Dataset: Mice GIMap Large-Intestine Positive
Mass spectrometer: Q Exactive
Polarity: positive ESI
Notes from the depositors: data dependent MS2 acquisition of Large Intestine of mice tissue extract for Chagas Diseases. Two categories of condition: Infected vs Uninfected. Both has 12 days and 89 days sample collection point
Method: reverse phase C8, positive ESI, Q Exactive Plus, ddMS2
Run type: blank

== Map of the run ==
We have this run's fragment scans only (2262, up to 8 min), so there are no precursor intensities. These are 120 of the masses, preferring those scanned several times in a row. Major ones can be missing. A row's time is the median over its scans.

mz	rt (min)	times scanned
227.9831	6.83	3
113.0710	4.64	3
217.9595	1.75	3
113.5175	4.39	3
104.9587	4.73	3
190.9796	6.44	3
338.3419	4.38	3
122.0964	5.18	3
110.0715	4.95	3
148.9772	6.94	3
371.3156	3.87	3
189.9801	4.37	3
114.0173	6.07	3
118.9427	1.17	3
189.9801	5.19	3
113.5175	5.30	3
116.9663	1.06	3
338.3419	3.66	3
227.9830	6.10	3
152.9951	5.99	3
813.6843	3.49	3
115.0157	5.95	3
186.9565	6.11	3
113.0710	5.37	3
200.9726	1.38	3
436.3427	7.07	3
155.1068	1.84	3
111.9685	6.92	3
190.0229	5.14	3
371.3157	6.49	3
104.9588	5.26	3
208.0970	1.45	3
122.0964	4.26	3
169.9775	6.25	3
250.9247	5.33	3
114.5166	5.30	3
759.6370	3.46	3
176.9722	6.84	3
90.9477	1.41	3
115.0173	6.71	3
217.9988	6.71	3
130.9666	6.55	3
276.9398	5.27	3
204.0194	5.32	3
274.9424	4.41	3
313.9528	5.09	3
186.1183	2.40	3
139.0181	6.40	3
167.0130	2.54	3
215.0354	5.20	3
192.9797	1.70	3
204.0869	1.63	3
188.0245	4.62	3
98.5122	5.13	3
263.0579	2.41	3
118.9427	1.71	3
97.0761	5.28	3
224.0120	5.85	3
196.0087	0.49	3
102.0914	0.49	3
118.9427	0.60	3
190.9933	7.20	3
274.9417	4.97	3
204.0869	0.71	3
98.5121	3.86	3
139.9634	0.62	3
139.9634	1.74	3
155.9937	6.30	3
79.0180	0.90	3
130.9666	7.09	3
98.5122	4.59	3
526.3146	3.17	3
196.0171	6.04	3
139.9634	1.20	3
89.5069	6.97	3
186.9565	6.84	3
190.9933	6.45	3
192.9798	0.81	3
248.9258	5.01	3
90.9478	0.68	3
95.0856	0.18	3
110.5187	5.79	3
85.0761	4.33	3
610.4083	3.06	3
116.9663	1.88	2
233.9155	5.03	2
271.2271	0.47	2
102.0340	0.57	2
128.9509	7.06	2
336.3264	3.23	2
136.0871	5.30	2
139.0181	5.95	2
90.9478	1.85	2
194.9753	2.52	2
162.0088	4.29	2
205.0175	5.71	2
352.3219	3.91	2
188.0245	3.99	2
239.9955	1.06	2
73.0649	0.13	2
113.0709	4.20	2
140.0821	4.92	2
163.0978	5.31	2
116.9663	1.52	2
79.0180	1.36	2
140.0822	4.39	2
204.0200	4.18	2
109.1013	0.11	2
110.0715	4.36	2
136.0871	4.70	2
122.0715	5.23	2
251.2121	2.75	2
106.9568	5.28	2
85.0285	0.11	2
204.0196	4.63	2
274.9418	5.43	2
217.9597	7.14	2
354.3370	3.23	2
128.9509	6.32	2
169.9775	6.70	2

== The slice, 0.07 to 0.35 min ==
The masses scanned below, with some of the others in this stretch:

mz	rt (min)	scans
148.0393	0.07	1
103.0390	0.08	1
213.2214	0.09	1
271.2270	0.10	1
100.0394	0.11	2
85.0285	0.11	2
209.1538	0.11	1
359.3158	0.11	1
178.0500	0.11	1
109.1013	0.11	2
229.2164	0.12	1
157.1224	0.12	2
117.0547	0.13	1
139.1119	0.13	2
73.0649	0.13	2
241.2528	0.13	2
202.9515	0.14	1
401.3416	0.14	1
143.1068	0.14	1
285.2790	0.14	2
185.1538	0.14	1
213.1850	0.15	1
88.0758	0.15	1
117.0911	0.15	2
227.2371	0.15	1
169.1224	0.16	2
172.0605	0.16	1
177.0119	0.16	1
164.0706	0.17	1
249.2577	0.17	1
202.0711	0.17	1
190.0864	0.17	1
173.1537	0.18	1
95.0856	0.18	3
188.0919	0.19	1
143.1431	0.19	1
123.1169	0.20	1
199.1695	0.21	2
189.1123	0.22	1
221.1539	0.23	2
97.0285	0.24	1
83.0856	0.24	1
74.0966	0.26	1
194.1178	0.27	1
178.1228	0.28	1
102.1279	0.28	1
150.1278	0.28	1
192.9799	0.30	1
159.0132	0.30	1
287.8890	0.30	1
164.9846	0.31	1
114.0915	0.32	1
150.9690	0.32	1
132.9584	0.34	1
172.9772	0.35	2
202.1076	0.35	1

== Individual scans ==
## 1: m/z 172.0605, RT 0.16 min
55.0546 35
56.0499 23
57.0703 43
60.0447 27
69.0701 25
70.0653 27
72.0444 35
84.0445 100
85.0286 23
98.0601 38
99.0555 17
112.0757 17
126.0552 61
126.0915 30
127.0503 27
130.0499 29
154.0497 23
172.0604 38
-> Composition C7H10NO4+; not identified further.
Chance of each structure:
  CC(=O)C(=O)NC(C(=O)O)C(C)O as [M+H-H2O]+ (in silico), p=5%
  N-acetyl-dl-glutamic acid, CC(=O)NC(CCC(=O)O)C(=O)O as [M+H-H2O]+, p=4%
  2-(ethynylamino)pentanedioic acid, C#CNC(CCC(=O)O)C(=O)O as [M+H]+, p=4%
  something else, p=87%
Fragment ions:
  172.0604 = precursor
  154.0497 = C7H8NO3+ loss of H2O
  130.0499 = C5H8NO3+ loss of C2H2O
  126.0552 = C6H8NO2+ loss of CH2O2
  98.0601 = C5H8NO+ loss of C2H2O3
  85.0286 = C4H5O2+ loss of C3H5NO2
  84.0445 = C4H6NO+ loss of C3H4O3
  72.0444 = C3H6NO+
  70.0653 = C4H8N+
  69.0701 = C5H9+
  60.0447 = C2H6NO+
  57.0703 = C4H9+
  56.0499 = C3H6N+
  55.0546 = C4H7+

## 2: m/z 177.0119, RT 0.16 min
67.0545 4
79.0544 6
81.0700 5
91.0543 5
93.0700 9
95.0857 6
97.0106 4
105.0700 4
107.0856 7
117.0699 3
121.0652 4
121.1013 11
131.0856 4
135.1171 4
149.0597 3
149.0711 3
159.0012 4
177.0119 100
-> Ion formula probably C8H5N2OS+. May be an in-source fragment.

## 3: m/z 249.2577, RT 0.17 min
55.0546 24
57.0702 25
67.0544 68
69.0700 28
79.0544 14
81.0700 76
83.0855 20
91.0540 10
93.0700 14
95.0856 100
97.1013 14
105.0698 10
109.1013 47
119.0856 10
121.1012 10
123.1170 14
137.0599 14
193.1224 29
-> Composition C18H33+; not identified further.
Fragment ions:
  123.1170 = C9H15+
  121.1012 = C9H13+
  109.1013 = C8H13+
  97.1013 = C7H13+
  95.0856 = C7H11+
  93.0700 = C7H9+
  83.0855 = C6H11+
  81.0700 = C6H9+
  79.0544 = C6H7+
  69.0700 = C5H9+
  67.0544 = C5H7+
  57.0702 = C4H9+
  55.0546 = C4H7+

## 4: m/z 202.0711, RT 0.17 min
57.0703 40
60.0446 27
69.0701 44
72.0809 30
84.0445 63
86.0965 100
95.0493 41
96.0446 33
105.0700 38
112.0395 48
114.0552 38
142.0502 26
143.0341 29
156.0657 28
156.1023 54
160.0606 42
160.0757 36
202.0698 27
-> Composition C8H12NO5+; not identified further.
Chance of each structure:
  CC(=O)NC1C(=O)OC(CO)C(O)C1O as [M+H-H2O]+, p=28%
  CC(=O)NC1C2OCC(O2)C2OC12O as [M+H]+, p=11%
  N-acetyl-glucosaminic acid, CC(=O)NC(C(=O)O)C(O)C(O)C(O)CO as [M+H-2H2O]+, p=5%
  CC(=O)NC(C=O)C(O)C(=O)C(O)CO as [M+H-H2O]+ (in silico), p=3%
  something else, p=53%
Fragment ions:
  202.0698 = precursor
  160.0606 = C6H10NO4+ loss of C2H2O
  156.0657 = C7H10NO3+ loss of CH2O2
  143.0341 = C6H7O4+ loss of C2H5NO
  142.0502 = C6H8NO3+ loss of C2H4O2
  114.0552 = C5H8NO2+ loss of C3H4O3
  112.0395 = C5H6NO2+ loss of C3H6O3
  96.0446 = C5H6NO+
  95.0493 = C6H7O+
  86.0965 = C5H12N+
  84.0445 = C4H6NO+
  72.0809 = C4H10N+
  69.0701 = C5H9+
  60.0446 = C2H6NO+
  57.0703 = C4H9+

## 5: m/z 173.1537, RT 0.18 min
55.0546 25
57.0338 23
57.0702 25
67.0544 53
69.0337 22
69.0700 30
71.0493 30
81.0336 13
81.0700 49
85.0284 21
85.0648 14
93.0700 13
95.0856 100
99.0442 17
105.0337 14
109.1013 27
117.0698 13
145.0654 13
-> C10H21O2+; most likely C10H20O2 as [M+H]+. No structure assigned.
Fragment ions:
  109.1013 = C8H13+
  95.0856 = C7H11+
  93.0700 = C7H9+
  85.0648 = C5H9O+ loss of C5H12O
  81.0700 = C6H9+
  71.0493 = C4H7O+
  69.0700 = C5H9+
  69.0337 = C4H5O+
  67.0544 = C5H7+
  57.0702 = C4H9+
  57.0338 = C3H5O+
  55.0546 = C4H7+

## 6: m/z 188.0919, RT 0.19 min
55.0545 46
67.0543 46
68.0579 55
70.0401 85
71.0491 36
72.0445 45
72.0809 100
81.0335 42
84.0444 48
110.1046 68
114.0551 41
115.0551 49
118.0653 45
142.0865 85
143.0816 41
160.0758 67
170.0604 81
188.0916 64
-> Composition C8H14NO4+; not identified further.
Chance of each structure for C8H15NO5 [M+H-H2O]+:
  2-(Acetylamino)-2,6-Dideoxy-Alpha-Galactopyranose, CC(=O)NC1C(O)OC(C)C(O)C1O, p=25%
  1-Deoxy-N-acetylglucosamine, CC(=O)NC1COC(CO)C(O)C1O, p=6%
  something else, p=69%
Fragment ions:
  188.0916 = precursor
  142.0865 = C7H12NO2+ loss of CH2O2
  114.0551 = C5H8NO2+ loss of C3H6O2
  84.0444 = C4H6NO+
  81.0335 = C5H5O+
  72.0809 = C4H10N+
  72.0445 = C3H6NO+
  71.0491 = C4H7O+
  67.0543 = C5H7+
  55.0545 = C4H7+

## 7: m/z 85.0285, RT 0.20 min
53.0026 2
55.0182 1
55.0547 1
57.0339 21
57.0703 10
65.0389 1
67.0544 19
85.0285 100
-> C4H5O2+; most likely C4H4O2 as [M+H]+. No structure assigned.

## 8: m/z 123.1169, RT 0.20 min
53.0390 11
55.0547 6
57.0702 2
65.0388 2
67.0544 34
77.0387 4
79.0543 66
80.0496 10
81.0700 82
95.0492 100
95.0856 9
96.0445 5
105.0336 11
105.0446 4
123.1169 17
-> Composition C9H15+; not identified further.
Fragment ions:
  123.1169 = precursor
  95.0856 = C7H11+ loss of C2H4
  81.0700 = C6H9+ loss of C3H6
  79.0543 = C6H7+ loss of C3H8
  67.0544 = C5H7+ loss of C4H8
  55.0547 = C4H7+ loss of C5H8
  53.0390 = C4H5+ loss of C5H10

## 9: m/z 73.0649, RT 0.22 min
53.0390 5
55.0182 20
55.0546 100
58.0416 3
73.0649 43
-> C4H9O+; most likely C4H8O as [M+H]+. No structure assigned.
Chance of each structure for C4H8O [M+H]+:
  Butanone, CCC(C)=O, p=47%
  2-methylpropanal, CC(C)C=O, p=11%
  something else, p=42%
Fragment ions:
  73.0649 = precursor
  55.0546 = C4H7+ loss of H2O

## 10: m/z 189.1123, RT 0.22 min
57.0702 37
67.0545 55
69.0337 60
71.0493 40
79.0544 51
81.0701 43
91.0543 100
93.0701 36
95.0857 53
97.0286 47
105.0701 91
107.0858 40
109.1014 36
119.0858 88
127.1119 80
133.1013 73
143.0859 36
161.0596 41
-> C9H17O4+; most likely C9H16O4 as [M+H]+. No structure assigned.
Fragment ions:
  127.1119 = C8H15O+ loss of CH2O3
  109.1014 = C8H13+ loss of CH4O4
  107.0858 = C8H11+
  105.0701 = C8H9+
  97.0286 = C5H5O2+
  95.0857 = C7H11+ loss of C2H6O4
  93.0701 = C7H9+
  91.0543 = C7H7+
  81.0701 = C6H9+
  79.0544 = C6H7+
  71.0493 = C4H7O+
  69.0337 = C4H5O+
  67.0545 = C5H7+
  57.0702 = C4H9+

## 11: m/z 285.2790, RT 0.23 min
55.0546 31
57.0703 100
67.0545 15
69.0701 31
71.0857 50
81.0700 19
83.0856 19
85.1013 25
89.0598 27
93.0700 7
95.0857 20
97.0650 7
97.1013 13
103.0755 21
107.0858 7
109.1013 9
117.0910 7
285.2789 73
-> Tentatively stearic acid, CCCCCCCCCCCCCCCCCC(=O)O or a related isomer (C18H36O2, [M+H]+). Class: Fatty Acyls.
Fragment ions:
  285.2789 = precursor
  117.0910 = C6H13O2+
  109.1013 = C8H13+
  107.0858 = C8H11+
  103.0755 = C5H11O2+
  97.1013 = C7H13+
  97.0650 = C6H9O+
  95.0857 = C7H11+
  93.0700 = C7H9+
  85.1013 = C6H13+
  83.0856 = C6H11+
  81.0700 = C6H9+
  71.0857 = C5H11+
  69.0701 = C5H9+
  67.0545 = C5H7+
  57.0703 = C4H9+
  55.0546 = C4H7+

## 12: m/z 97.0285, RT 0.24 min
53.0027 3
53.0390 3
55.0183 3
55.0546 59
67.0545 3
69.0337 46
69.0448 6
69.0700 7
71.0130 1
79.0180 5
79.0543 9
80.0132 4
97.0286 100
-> C5H5O2+; most likely C5H4O2 as [M+H]+. No structure assigned.

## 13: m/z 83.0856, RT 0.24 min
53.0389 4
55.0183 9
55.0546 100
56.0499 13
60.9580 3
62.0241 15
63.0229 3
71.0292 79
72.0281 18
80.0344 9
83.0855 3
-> Composition C6H11+; not identified further.

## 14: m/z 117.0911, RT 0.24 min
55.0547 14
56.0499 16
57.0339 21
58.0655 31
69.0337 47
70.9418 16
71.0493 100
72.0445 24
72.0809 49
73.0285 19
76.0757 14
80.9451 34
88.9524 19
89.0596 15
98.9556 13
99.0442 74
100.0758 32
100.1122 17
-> C6H13O2+; most likely C6H12O2 as [M+H]+. No structure assigned.

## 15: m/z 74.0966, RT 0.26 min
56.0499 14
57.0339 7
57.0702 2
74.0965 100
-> Ion formula probably C4H12N+. May be an in-source fragment.

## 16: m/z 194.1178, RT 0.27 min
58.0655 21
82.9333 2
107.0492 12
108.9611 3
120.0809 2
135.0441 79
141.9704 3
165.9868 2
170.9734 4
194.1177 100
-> [M]+ of C11H16NO2; best candidate, uncertain: (4-carboxyphenyl)methyl-trimethylazanium, C[N+](C)(C)Cc1ccc(C(=O)O)cc1.
Chance of each structure for C11H16NO2 [M]+:
  (4-carboxyphenyl)methyl-trimethylazanium, C[N+](C)(C)Cc1ccc(C(=O)O)cc1, p=56%
  (3-carboxyphenyl)methyl-trimethylazanium, C[N+](C)(C)Cc1cccc(C(=O)O)c1, p=6%
  something else, p=38%
Fragment ions:
  194.1177 = precursor
  135.0441 = C8H7O2+ loss of C3H9N
  107.0492 = C7H7O+ loss of C4H9NO
  58.0655 = C3H8N+

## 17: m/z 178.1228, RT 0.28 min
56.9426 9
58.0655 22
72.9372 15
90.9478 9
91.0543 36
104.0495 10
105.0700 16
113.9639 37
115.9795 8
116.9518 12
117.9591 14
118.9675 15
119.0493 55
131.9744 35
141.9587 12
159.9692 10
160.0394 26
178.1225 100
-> C11H16NO+; most likely C11H15NO as [M+H]+. No structure assigned.

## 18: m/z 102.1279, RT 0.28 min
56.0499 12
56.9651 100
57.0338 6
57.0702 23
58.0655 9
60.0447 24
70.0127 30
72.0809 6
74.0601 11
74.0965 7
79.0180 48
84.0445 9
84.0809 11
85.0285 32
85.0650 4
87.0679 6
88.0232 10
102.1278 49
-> Ion formula probably C6H16N+. Some main peaks are unassigned, so the spectrum may be mixed.

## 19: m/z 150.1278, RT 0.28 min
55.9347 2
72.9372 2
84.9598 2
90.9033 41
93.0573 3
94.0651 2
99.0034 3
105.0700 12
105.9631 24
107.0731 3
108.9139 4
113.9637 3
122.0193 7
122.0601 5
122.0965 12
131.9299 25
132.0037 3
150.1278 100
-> Composition C10H16N+; not identified further.

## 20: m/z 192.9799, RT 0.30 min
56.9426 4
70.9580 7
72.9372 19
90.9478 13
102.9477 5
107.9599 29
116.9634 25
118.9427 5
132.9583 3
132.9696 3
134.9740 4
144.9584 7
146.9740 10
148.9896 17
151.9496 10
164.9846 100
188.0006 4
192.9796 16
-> Reads as iron adduct ion (FeC4H9O5+).

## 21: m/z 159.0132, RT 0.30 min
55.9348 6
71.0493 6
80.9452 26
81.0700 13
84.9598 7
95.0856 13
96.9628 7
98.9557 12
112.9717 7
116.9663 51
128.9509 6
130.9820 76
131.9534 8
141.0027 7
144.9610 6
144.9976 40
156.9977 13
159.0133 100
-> Likely inorganic or metal-containing ion.

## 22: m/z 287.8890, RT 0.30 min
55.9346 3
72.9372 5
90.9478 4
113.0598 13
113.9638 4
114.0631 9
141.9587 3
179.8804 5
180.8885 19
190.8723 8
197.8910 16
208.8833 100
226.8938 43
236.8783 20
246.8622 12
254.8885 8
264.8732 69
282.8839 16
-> Likely inorganic or metal-containing ion.

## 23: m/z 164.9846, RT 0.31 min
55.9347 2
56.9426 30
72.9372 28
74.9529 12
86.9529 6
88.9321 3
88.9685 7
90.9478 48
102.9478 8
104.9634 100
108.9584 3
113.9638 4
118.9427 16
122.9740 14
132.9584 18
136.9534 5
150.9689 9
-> Likely inorganic or metal-containing ion.

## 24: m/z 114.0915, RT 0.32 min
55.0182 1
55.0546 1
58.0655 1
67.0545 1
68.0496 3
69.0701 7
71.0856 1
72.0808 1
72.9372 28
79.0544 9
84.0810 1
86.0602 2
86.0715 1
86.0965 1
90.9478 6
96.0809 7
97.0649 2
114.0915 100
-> [M+H]+ of C6H11NO; best candidate, uncertain: Caprolactam, OC1=NCCCCC1.

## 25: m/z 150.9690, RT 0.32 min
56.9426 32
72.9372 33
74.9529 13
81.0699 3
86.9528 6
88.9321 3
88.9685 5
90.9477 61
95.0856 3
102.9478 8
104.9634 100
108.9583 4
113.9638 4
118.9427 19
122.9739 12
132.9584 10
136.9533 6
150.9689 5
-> Likely inorganic or metal-containing ion.

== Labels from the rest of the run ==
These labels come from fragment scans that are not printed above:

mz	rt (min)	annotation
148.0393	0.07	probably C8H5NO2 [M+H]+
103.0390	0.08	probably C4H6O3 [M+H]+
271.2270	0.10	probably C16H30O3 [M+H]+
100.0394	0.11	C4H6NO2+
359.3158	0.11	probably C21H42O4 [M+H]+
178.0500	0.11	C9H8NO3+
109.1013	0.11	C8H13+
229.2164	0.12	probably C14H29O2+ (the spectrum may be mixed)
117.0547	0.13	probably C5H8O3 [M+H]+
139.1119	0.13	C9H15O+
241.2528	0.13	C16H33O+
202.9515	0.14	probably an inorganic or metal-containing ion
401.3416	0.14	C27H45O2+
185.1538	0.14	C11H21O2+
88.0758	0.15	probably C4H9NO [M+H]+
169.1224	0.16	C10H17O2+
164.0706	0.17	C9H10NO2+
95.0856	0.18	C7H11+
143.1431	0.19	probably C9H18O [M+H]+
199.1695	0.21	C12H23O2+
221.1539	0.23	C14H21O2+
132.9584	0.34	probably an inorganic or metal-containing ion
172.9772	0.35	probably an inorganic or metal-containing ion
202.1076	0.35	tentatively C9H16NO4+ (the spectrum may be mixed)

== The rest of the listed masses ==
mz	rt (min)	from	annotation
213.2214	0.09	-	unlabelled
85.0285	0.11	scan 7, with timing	probably [M+H-H2O]+ of the molecule that gives 103.0390 (C4H6O3)
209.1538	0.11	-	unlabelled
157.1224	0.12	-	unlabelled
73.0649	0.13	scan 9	probably C4H8O [M+H]+
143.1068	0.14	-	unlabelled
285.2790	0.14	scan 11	tentatively stearic acid or an isomer, C18H36O2 [M+H]+
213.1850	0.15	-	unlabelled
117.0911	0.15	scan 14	probably C6H12O2 [M+H]+
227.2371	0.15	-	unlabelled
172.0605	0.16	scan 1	C7H10NO4+
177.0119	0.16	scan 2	tentatively C8H5N2OS+
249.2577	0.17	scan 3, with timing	probably [M+H-2H2O]+ of the molecule that gives 285.2790 (tentatively stearic acid or an isomer)
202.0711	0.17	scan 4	C8H12NO5+
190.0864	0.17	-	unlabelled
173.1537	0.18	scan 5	probably C10H20O2 [M+H]+
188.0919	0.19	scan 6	C8H14NO4+
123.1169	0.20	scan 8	C9H15+
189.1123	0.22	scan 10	probably C9H16O4 [M+H]+
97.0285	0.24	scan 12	probably C5H4O2 [M+H]+
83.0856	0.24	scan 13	probably C6H11+
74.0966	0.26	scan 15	tentatively C4H12N+
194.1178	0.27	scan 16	tentatively (4-carboxyphenyl)methyl-trimethylazanium, C11H16NO2 [M]+, usually a lab contaminant
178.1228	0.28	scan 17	probably C11H15NO [M+H]+
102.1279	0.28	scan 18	tentatively C6H16N+ (the spectrum may be mixed)
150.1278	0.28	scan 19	probably C10H16N+
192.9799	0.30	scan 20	probably an iron adduct ion
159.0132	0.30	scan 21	probably an inorganic or metal-containing ion
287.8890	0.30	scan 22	probably an inorganic or metal-containing ion
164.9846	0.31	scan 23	probably an inorganic or metal-containing ion
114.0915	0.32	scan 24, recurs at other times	tentatively Caprolactam, C6H11NO [M+H]+, usually a lab contaminant (perhaps background, or a peak's tail)
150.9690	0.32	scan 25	probably an inorganic or metal-containing ion

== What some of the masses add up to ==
- At 0.08 min, 2 masses probably come from one molecule, C4H6O3: 103.0390 [M+H]+ and 85.0285 [M+H-H2O]+.
- At 0.14 min, 2 masses probably come from one molecule, tentatively stearic acid or an isomer (C18H36O2): 285.2790 [M+H]+ and 249.2577 [M+H-2H2O]+.